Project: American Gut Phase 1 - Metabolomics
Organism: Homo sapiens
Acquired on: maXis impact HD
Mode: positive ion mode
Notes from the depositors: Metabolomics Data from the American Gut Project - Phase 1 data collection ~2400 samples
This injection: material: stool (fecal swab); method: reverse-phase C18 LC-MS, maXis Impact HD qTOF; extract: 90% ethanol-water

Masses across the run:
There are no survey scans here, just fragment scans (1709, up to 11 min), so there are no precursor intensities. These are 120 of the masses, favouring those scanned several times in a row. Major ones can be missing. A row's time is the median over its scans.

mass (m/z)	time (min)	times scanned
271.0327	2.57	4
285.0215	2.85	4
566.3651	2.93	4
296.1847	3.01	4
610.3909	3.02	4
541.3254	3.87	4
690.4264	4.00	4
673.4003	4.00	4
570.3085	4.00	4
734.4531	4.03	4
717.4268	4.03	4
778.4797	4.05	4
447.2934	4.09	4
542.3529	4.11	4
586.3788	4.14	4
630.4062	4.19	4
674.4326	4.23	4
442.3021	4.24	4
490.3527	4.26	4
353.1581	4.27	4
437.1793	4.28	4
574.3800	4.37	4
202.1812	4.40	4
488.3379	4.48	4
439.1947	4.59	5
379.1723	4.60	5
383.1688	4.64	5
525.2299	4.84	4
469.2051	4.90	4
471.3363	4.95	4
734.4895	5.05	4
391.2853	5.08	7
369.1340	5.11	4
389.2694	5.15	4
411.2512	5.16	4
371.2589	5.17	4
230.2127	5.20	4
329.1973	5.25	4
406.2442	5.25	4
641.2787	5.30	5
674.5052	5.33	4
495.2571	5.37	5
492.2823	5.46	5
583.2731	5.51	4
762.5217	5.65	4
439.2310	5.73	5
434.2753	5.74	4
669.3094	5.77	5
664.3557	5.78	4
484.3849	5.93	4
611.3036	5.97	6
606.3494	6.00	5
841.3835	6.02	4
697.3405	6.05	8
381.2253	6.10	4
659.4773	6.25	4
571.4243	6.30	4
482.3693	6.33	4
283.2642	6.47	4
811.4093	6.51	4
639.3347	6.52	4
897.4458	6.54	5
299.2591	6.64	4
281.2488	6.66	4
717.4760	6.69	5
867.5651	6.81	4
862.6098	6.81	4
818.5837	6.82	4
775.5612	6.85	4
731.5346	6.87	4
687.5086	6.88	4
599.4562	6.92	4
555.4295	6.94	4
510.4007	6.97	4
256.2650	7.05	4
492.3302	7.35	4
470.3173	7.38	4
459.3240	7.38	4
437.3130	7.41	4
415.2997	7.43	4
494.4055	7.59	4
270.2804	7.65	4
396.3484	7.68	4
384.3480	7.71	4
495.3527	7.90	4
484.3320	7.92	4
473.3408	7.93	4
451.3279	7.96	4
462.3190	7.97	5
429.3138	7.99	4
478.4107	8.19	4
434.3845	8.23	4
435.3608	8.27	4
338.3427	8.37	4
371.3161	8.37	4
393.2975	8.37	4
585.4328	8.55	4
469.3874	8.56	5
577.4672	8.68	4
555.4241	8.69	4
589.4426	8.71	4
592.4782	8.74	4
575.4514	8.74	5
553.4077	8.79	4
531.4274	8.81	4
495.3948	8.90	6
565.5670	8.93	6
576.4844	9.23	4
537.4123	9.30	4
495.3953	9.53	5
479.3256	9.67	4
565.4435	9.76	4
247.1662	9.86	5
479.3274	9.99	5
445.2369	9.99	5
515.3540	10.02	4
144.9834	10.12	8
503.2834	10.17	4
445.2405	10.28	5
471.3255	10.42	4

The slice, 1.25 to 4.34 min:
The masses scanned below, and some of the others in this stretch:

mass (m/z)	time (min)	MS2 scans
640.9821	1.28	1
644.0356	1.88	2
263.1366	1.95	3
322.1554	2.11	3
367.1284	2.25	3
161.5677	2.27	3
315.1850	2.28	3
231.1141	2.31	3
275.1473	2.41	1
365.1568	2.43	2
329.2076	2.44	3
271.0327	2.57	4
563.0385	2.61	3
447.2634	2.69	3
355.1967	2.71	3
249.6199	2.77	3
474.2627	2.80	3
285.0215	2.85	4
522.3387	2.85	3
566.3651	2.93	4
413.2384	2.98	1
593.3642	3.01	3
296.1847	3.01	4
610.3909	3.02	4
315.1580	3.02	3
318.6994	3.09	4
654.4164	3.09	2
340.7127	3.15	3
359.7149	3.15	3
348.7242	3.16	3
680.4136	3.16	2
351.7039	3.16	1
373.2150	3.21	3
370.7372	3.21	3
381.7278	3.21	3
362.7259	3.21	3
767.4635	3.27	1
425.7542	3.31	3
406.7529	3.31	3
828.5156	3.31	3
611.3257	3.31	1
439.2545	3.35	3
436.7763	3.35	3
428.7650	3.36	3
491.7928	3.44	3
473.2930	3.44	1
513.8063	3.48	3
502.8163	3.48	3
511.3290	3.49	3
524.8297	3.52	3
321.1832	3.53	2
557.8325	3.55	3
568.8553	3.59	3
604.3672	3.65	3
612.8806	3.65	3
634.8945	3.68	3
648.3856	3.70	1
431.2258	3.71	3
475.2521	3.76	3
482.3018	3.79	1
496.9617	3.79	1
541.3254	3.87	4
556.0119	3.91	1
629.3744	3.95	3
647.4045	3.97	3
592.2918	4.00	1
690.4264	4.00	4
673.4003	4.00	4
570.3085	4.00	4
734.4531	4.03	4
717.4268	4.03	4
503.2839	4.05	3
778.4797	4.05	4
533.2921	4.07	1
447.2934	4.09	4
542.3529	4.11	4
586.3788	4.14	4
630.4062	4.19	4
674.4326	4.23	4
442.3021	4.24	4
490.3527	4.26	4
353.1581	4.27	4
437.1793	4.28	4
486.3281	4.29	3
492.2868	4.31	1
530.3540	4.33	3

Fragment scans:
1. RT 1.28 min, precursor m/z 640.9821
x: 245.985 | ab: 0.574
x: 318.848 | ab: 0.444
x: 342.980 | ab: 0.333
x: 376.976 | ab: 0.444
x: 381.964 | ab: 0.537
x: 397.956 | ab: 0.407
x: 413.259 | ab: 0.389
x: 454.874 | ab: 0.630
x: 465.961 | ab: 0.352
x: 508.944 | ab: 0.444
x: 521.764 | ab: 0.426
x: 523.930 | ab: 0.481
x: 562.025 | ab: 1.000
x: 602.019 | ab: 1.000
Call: Reads as inorganic or metal-containing ion. Confidence 0.65.

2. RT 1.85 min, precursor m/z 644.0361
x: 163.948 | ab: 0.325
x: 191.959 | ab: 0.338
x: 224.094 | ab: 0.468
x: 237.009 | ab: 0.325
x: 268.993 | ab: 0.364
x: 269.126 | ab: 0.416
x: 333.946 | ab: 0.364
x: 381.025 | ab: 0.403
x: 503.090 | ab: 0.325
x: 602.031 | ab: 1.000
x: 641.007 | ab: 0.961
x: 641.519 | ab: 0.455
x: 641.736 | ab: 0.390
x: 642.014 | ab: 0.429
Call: Best ion formula, uncertain: C25H23BrN7O5S2+. This scan alone may not settle the call.

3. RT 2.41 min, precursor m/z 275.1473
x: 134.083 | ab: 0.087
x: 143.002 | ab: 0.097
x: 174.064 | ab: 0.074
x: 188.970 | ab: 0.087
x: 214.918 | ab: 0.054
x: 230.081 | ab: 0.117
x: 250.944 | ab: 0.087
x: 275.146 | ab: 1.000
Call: Best ion formula, uncertain: C12H20N4NaO2+. This ion alone may not settle the call.

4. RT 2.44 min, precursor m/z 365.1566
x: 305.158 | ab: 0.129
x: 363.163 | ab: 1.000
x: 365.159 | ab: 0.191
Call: Best ion formula, uncertain: C14H30KO8+. This ion alone may not settle the call. Much of the strong signal is not assigned to this ion.

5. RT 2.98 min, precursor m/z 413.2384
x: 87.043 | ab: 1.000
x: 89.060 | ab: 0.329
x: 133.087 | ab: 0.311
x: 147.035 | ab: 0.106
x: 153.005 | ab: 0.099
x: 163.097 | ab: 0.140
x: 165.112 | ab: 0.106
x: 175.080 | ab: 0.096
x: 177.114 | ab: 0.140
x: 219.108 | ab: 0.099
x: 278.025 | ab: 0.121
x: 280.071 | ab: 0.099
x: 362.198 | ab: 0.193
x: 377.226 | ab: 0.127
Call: Best ion formula, uncertain: C18H37O10+. Confidence 0.63.
Fragment ions:
m/z 165.112 C7H17O4+
m/z 163.097 C7H15O4+
m/z 89.060 C4H9O2+
m/z 87.043 C4H7O2+

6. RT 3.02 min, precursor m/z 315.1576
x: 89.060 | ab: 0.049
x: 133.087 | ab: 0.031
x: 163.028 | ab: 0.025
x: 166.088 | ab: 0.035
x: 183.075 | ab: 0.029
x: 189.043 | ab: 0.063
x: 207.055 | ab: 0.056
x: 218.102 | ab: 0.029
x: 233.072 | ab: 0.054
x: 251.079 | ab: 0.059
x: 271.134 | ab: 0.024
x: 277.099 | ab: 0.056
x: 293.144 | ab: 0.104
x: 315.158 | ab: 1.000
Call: Best ion formula, uncertain: C19H23O4+. This scan alone may not settle the call.

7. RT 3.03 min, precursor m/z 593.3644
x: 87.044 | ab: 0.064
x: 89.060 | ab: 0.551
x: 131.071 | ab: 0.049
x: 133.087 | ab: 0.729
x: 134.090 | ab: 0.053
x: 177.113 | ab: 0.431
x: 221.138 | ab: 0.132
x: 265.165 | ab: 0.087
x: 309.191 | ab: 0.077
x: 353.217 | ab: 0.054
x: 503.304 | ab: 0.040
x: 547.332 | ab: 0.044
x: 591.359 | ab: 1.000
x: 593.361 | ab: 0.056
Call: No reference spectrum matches. No confident formula. Low-mass fragments fit 89.060 C4H9O2+, 87.044 C4H7O2+.

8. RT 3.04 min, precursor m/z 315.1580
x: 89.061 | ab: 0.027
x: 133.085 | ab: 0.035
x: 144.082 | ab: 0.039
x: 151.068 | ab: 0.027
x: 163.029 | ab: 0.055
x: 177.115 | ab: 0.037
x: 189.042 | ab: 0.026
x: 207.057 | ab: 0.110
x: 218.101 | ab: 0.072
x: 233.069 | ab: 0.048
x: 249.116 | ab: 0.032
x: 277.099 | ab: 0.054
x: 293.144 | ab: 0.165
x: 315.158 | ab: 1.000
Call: Best ion formula, uncertain: C19H23O4+. This scan alone may not settle the call.

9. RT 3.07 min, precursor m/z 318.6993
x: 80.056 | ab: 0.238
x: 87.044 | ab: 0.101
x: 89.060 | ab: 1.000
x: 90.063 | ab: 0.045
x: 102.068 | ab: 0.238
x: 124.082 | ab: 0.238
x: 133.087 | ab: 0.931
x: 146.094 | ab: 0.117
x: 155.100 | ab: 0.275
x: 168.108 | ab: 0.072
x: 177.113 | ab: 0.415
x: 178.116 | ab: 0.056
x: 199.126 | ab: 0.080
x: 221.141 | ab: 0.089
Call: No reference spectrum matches. No confident formula. Low-mass fragments fit 89.060 C4H9O2+, 87.044 C4H7O2+.

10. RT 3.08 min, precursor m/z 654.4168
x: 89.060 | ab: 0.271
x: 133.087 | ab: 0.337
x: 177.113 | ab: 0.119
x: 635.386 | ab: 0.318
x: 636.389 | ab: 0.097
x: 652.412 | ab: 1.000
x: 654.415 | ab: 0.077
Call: Likely HO-PEG14-OH, OCCOCCOCCOCCOCCOCCOCCOCCOCCOCCOCCOCCOCCOCCO (C28H58O15, [M+NH4]+). What was isolated is the M+2 isotope of that ion. Confidence 0.72.

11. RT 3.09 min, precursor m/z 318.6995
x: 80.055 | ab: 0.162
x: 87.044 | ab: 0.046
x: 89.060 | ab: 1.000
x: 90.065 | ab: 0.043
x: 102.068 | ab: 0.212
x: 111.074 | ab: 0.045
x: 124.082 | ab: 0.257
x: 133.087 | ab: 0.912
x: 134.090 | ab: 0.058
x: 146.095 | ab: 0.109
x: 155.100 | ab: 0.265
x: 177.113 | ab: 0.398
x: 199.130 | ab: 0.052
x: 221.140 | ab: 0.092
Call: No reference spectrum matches. No confident formula. Low-mass fragments fit 89.060 C4H9O2+.

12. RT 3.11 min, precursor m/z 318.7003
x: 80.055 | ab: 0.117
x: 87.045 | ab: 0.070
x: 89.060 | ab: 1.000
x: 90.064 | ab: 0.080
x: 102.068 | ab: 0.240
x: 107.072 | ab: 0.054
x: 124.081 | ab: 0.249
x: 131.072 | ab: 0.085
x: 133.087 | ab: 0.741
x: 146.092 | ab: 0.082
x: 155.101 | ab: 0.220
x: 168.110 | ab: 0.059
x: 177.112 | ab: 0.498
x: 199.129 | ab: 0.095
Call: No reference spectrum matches. No confident formula. Low-mass fragments fit 89.060 C4H9O2+.

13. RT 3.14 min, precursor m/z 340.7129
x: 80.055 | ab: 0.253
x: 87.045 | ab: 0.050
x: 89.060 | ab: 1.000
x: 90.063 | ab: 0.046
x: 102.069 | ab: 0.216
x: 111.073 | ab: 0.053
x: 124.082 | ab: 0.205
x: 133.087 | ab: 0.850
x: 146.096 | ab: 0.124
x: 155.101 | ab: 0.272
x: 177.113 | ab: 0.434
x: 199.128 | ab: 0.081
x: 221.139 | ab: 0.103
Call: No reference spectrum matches. No confident formula. Low-mass fragments fit 89.060 C4H9O2+.

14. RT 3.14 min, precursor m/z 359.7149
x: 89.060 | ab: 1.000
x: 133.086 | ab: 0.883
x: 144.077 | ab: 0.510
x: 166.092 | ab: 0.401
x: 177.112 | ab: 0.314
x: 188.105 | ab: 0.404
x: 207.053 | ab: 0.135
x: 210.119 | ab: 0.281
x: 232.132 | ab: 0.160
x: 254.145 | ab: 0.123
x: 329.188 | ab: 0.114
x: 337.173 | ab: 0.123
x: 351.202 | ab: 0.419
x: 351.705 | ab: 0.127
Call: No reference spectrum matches. No confident formula. Low-mass fragments fit 89.060 C4H9O2+.

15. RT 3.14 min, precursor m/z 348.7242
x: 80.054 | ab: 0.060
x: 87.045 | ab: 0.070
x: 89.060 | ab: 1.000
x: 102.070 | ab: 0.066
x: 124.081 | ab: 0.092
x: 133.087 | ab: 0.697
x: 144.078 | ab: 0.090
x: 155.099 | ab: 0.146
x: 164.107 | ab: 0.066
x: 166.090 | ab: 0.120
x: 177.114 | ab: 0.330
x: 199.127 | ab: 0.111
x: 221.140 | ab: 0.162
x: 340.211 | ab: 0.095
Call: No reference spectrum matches. No confident formula. Low-mass fragments fit 89.060 C4H9O2+.

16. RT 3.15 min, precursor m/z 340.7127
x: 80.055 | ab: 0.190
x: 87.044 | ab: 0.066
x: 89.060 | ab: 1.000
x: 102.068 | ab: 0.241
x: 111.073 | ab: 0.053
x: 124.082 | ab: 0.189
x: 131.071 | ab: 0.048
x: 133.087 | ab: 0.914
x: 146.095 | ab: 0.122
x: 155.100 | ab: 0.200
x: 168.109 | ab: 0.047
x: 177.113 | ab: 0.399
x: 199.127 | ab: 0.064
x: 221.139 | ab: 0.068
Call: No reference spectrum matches. No confident formula. Low-mass fragments fit 89.060 C4H9O2+, 87.044 C4H7O2+.

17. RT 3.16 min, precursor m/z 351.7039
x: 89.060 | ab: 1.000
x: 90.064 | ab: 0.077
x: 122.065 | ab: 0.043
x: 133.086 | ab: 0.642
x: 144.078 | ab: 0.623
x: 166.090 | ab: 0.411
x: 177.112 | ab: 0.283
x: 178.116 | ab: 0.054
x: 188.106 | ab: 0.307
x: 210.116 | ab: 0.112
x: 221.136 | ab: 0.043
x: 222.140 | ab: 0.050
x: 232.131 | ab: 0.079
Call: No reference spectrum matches. No confident formula. Low-mass fragments fit 89.060 C4H9O2+.

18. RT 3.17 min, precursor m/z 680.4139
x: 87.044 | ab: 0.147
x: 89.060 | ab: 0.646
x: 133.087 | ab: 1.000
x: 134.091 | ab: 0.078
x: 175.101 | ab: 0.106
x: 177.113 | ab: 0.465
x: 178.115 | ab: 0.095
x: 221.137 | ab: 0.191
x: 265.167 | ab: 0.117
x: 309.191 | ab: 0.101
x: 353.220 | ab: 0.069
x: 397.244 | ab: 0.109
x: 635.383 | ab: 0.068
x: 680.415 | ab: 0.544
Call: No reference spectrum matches. No confident formula. Low-mass fragments fit 89.060 C4H9O2+, 87.044 C4H7O2+.

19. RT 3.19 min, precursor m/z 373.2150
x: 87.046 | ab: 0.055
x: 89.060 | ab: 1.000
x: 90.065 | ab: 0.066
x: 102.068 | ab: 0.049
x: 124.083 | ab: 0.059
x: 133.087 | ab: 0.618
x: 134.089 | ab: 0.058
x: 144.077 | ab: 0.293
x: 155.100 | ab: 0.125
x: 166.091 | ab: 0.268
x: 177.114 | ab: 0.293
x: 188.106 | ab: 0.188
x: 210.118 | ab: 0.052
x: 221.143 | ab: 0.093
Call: Reads as magnesium adduct ion (MgC11H33N4O8+). Confidence 0.58.

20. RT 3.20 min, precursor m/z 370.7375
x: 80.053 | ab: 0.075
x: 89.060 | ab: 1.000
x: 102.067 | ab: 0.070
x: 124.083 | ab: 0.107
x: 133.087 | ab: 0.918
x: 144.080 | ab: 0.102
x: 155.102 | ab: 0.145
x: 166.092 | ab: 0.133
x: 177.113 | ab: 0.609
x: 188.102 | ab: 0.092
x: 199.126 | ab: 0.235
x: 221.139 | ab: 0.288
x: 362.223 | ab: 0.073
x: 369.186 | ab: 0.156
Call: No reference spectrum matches. No confident formula. Low-mass fragments fit 144.080 C10H10N+, 89.060 C4H9O2+.

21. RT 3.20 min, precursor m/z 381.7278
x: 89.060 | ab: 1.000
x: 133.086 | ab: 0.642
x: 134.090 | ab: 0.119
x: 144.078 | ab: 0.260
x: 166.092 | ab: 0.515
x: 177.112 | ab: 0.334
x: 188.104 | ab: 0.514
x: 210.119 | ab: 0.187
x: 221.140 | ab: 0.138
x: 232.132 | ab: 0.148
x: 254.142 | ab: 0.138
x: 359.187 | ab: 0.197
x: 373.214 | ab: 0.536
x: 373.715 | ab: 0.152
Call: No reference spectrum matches. No confident formula. Low-mass fragments fit 89.060 C4H9O2+.

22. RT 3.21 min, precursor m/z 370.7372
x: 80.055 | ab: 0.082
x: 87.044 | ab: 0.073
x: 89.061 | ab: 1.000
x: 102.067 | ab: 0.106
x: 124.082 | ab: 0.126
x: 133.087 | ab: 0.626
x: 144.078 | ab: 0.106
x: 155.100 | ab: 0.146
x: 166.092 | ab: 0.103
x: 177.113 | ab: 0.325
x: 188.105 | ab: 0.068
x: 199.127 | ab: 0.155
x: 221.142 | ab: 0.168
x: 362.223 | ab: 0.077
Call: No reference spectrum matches. No confident formula. Low-mass fragments fit 87.044 C4H7O2+.

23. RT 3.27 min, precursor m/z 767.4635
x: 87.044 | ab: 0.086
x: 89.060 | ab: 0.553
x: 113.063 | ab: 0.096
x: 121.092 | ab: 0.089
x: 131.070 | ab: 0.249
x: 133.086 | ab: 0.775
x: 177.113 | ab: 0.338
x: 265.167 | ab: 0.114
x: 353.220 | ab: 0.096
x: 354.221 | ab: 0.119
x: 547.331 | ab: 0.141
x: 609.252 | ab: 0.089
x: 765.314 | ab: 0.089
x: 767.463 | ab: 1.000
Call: Likely HO-PEG17-OH, OCCOCCOCCOCCOCCOCCOCCOCCOCCOCCOCCOCCOCCOCCOCCOCCOCCO (C34H70O18, [M+H]+). Confidence 0.83.
Fragment ions:
m/z 767.463 C34H71O18+ precursor
m/z 547.331 C24H51O13+ from *OCCOCCOCCOCCOCCOCCOCCOCCOCCOCCOCCOCCO
m/z 131.070 C6H11O3+
m/z 89.060 C4H9O2+ from *CCOCCO
m/z 87.044 C4H7O2+
Ranked candidates for C34H70O18 [M+H]+:
HO-PEG17-OH, OCCOCCOCCOCCOCCOCCOCCOCCOCCOCCOCCOCCOCCOCCOCCOCCOCCO (0.83)
something else (0.17)

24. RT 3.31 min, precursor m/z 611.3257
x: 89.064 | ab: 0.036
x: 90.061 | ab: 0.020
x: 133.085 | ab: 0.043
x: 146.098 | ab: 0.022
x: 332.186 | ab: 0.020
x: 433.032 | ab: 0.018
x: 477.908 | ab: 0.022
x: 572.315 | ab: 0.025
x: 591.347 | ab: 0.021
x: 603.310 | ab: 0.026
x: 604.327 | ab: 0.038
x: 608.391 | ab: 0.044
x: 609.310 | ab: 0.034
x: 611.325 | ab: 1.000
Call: Best ion formula, uncertain: C26H52NaO14+. This ion alone may not settle the call.

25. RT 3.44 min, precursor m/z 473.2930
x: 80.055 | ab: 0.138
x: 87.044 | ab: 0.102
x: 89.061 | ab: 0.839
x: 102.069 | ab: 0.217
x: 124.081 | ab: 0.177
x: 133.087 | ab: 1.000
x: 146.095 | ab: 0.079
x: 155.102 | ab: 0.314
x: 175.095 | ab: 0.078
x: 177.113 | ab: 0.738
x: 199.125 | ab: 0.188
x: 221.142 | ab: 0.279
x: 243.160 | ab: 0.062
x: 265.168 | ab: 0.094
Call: Best ion formula, uncertain: C21H45O11+. This scan alone may not settle the call.

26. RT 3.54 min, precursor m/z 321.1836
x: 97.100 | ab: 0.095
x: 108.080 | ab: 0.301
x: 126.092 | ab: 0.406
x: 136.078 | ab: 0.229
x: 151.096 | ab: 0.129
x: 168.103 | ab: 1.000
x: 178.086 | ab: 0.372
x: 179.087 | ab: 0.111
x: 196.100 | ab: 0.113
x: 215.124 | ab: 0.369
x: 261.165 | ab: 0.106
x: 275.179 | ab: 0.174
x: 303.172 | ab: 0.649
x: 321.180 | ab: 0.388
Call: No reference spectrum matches. Tentative formulas, best first: C14H29N2O4S+, score 0.29. Precursor loses H2O to 303.172, CH2O2 to 275.179. Low-mass fragments fit 126.092 C7H12NO+, 108.080 C7H10N+, 97.100 C7H13+.

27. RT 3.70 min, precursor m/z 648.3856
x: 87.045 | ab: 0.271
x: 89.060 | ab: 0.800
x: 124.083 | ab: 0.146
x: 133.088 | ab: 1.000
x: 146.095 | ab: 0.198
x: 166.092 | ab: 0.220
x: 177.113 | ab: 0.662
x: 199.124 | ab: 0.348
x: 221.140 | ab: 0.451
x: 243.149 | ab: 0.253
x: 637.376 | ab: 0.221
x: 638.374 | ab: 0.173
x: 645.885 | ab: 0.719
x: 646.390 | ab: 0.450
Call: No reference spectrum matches. No confident formula. Low-mass fragments fit 89.060 C4H9O2+, 87.045 C4H7O2+.

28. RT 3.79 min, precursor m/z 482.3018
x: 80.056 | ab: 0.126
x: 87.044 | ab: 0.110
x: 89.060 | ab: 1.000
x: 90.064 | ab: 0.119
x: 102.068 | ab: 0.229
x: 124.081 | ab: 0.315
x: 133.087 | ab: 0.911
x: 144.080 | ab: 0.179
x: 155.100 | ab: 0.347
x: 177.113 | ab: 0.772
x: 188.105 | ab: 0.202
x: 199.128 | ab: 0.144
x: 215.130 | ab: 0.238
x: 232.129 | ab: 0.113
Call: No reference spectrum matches. No confident formula. Low-mass fragments fit 144.080 C10H10N+, 89.060 C4H9O2+, 87.044 C4H7O2+.

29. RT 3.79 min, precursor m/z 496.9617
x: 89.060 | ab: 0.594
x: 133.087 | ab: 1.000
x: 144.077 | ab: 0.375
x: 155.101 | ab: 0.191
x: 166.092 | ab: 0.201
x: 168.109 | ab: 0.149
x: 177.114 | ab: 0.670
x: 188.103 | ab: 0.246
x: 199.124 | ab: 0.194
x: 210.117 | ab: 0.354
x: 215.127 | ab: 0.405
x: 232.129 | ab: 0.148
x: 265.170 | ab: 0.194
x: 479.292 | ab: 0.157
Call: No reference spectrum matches. No confident formula. Low-mass fragments fit 89.060 C4H9O2+.

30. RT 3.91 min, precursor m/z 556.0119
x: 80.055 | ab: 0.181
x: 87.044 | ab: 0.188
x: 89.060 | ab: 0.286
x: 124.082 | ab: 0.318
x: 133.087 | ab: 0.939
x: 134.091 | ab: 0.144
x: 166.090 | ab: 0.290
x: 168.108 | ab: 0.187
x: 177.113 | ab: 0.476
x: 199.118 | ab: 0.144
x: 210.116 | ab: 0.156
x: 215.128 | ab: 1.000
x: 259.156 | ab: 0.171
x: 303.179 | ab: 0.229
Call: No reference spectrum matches. No confident formula. Low-mass fragments fit 89.060 C4H9O2+, 87.044 C4H7O2+.

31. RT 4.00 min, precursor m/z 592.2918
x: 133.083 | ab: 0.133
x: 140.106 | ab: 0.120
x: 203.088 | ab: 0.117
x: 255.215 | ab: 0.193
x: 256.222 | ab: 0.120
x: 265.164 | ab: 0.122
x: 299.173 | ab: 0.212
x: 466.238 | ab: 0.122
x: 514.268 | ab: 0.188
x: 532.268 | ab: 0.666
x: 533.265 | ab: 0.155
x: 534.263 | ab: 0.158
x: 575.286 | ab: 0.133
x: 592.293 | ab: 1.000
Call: Likely formula C29H47NO8S ([M+Na]+, ion C29H47NNaO8S+). This scan alone may not settle the call. Confidence 0.75.
Fragment ions:
m/z 592.293 C29H47NNaO8S+ precursor
m/z 575.286 C29H46NNaO7S+•
m/z 532.268 C27H43NNaO6S+ (loss of C2H4O2)
m/z 514.268 C28H43NaO5S+•
m/z 299.173 C15H25NO5+•
m/z 265.164 C12H25O6+
m/z 140.106 C8H14NO+

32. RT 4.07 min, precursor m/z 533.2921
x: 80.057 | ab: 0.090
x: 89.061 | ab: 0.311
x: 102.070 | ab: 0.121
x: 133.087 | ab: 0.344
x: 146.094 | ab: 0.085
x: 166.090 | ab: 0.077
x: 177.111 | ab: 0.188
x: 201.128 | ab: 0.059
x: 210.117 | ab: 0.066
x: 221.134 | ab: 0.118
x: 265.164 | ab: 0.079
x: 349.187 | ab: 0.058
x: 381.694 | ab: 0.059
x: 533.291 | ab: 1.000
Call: Best ion formula, uncertain: C26H45O11+. This scan alone may not settle the call.

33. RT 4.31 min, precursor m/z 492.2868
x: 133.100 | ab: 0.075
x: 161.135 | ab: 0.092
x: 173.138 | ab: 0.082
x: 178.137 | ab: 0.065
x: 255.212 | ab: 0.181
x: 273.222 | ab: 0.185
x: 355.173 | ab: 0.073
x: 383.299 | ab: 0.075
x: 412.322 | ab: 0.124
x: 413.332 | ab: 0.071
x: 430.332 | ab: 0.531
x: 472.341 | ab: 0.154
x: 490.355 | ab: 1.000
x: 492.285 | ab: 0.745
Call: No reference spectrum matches. No confident formula.

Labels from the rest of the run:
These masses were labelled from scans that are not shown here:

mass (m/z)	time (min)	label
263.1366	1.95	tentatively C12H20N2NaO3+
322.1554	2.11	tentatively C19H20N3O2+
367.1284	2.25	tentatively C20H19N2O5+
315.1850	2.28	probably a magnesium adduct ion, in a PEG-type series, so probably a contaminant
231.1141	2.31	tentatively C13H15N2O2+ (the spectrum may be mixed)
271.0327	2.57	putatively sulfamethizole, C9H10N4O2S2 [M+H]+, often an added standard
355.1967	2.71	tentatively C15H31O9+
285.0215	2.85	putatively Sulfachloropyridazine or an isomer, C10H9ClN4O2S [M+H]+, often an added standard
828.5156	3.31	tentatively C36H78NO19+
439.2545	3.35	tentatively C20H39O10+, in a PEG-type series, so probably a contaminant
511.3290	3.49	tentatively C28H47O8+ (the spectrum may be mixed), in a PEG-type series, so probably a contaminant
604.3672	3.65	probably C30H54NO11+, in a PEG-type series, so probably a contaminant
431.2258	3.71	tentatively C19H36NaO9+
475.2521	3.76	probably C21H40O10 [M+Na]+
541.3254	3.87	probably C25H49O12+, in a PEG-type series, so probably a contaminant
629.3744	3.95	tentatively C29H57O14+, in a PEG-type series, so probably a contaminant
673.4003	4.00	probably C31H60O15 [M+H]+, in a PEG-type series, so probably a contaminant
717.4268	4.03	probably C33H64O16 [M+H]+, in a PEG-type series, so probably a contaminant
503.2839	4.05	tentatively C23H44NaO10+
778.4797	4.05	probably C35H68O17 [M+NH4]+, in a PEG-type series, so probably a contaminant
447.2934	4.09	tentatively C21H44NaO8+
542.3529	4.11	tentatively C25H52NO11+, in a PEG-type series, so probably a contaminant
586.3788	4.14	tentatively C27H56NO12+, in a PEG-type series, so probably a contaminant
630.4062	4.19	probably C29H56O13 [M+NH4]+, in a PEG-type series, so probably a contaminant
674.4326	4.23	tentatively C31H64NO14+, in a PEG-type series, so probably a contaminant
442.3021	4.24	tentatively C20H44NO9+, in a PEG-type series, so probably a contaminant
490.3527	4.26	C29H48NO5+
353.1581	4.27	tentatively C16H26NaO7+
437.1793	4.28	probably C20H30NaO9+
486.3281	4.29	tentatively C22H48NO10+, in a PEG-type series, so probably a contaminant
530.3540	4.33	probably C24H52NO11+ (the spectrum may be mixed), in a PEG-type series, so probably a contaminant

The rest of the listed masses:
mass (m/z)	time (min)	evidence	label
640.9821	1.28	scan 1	probably an inorganic or metal-containing ion
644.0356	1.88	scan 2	tentatively C25H23BrN7O5S2+
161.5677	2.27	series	likely a PEG-type polymer or detergent, in a series 44.026 Da apart in neutral mass
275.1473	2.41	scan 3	tentatively C12H20N4NaO2+
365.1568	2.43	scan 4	tentatively C14H30KO8+ (the spectrum may be mixed), in a PEG-type series, so probably a contaminant
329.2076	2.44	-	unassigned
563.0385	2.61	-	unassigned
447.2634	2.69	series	likely a PEG-type polymer or detergent, in a series 44.026 Da apart in neutral mass
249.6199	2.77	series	likely a PEG-type polymer or detergent, in a series 44.026 Da apart in neutral mass
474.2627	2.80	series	likely a PEG-type polymer or detergent, in a series 44.026 Da apart in neutral mass
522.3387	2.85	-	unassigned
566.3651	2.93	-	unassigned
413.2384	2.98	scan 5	tentatively C18H37O10+, in a PEG-type series, so probably a contaminant
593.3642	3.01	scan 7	unassigned
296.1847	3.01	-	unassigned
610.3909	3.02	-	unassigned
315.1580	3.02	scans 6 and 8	tentatively C19H23O4+
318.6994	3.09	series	likely a PEG-type polymer or detergent, in a series 44.026 Da apart in neutral mass
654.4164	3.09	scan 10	perhaps an isotope peak of C28H62NO15+
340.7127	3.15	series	likely a PEG-type polymer or detergent, in a series 44.026 Da apart in neutral mass
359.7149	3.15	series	likely a PEG-type polymer or detergent, in a series 44.026 Da apart in neutral mass
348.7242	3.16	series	likely a PEG-type polymer or detergent, in a series 44.026 Da apart in neutral mass
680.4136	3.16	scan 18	unassigned
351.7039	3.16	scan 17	unassigned
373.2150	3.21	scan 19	probably a magnesium adduct ion
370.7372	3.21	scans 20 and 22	unassigned
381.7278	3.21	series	likely a PEG-type polymer or detergent, in a series 44.026 Da apart in neutral mass
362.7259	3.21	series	likely a PEG-type polymer or detergent, in a series 44.026 Da apart in neutral mass
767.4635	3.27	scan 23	likely HO-PEG17-OH, C34H70O18 [M+H]+, usually a lab contaminant
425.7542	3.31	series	likely a PEG-type polymer or detergent, in a series 44.026 Da apart in neutral mass
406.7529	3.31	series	likely a PEG-type polymer or detergent, in a series 44.026 Da apart in neutral mass
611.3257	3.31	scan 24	tentatively C26H52NaO14+
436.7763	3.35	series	likely a PEG-type polymer or detergent, in a series 44.026 Da apart in neutral mass
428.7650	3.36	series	likely a PEG-type polymer or detergent, in a series 44.026 Da apart in neutral mass
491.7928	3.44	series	likely a PEG-type polymer or detergent, in a series 44.026 Da apart in neutral mass
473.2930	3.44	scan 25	tentatively C21H45O11+
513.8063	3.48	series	likely a PEG-type polymer or detergent, in a series 44.026 Da apart in neutral mass
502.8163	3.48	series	likely a PEG-type polymer or detergent, in a series 44.026 Da apart in neutral mass
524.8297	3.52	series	likely a PEG-type polymer or detergent, in a series 44.026 Da apart in neutral mass
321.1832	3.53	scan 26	unassigned
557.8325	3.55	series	likely a PEG-type polymer or detergent, in a series 44.026 Da apart in neutral mass
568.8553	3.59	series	likely a PEG-type polymer or detergent, in a series 44.026 Da apart in neutral mass
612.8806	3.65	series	likely a PEG-type polymer or detergent, in a series 44.026 Da apart in neutral mass
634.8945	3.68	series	likely a PEG-type polymer or detergent, in a series 44.026 Da apart in neutral mass
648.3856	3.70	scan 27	unassigned
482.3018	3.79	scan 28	unassigned
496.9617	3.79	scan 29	unassigned
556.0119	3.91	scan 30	unassigned
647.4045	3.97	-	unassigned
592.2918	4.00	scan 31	probably C29H47NO8S [M+Na]+
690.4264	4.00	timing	probably [M+NH4]+ of the molecule that gives 673.4003 (C31H60O15), in a PEG-type series, so probably a contaminant
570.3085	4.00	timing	probably [M+H]+ of the molecule that gives 592.2918 (C29H47NO8S)
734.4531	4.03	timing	probably [M+NH4]+ of the molecule that gives 717.4268 (C33H64O16), in a PEG-type series, so probably a contaminant
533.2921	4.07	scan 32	tentatively C26H45O11+
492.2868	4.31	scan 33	unassigned

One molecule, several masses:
- At 4.00 min, 2 masses probably come from one molecule, C29H47NO8S: 592.2918 [M+Na]+ and 570.3085 [M+H]+.
- At 4.00 min, 2 masses probably come from one molecule, C31H60O15, in a PEG-type series, so probably a contaminant: 673.4003 [M+H]+ and 690.4264 [M+NH4]+.
- At 4.03 min, 2 masses probably come from one molecule, C33H64O16, in a PEG-type series, so probably a contaminant: 717.4268 [M+H]+ and 734.4531 [M+NH4]+.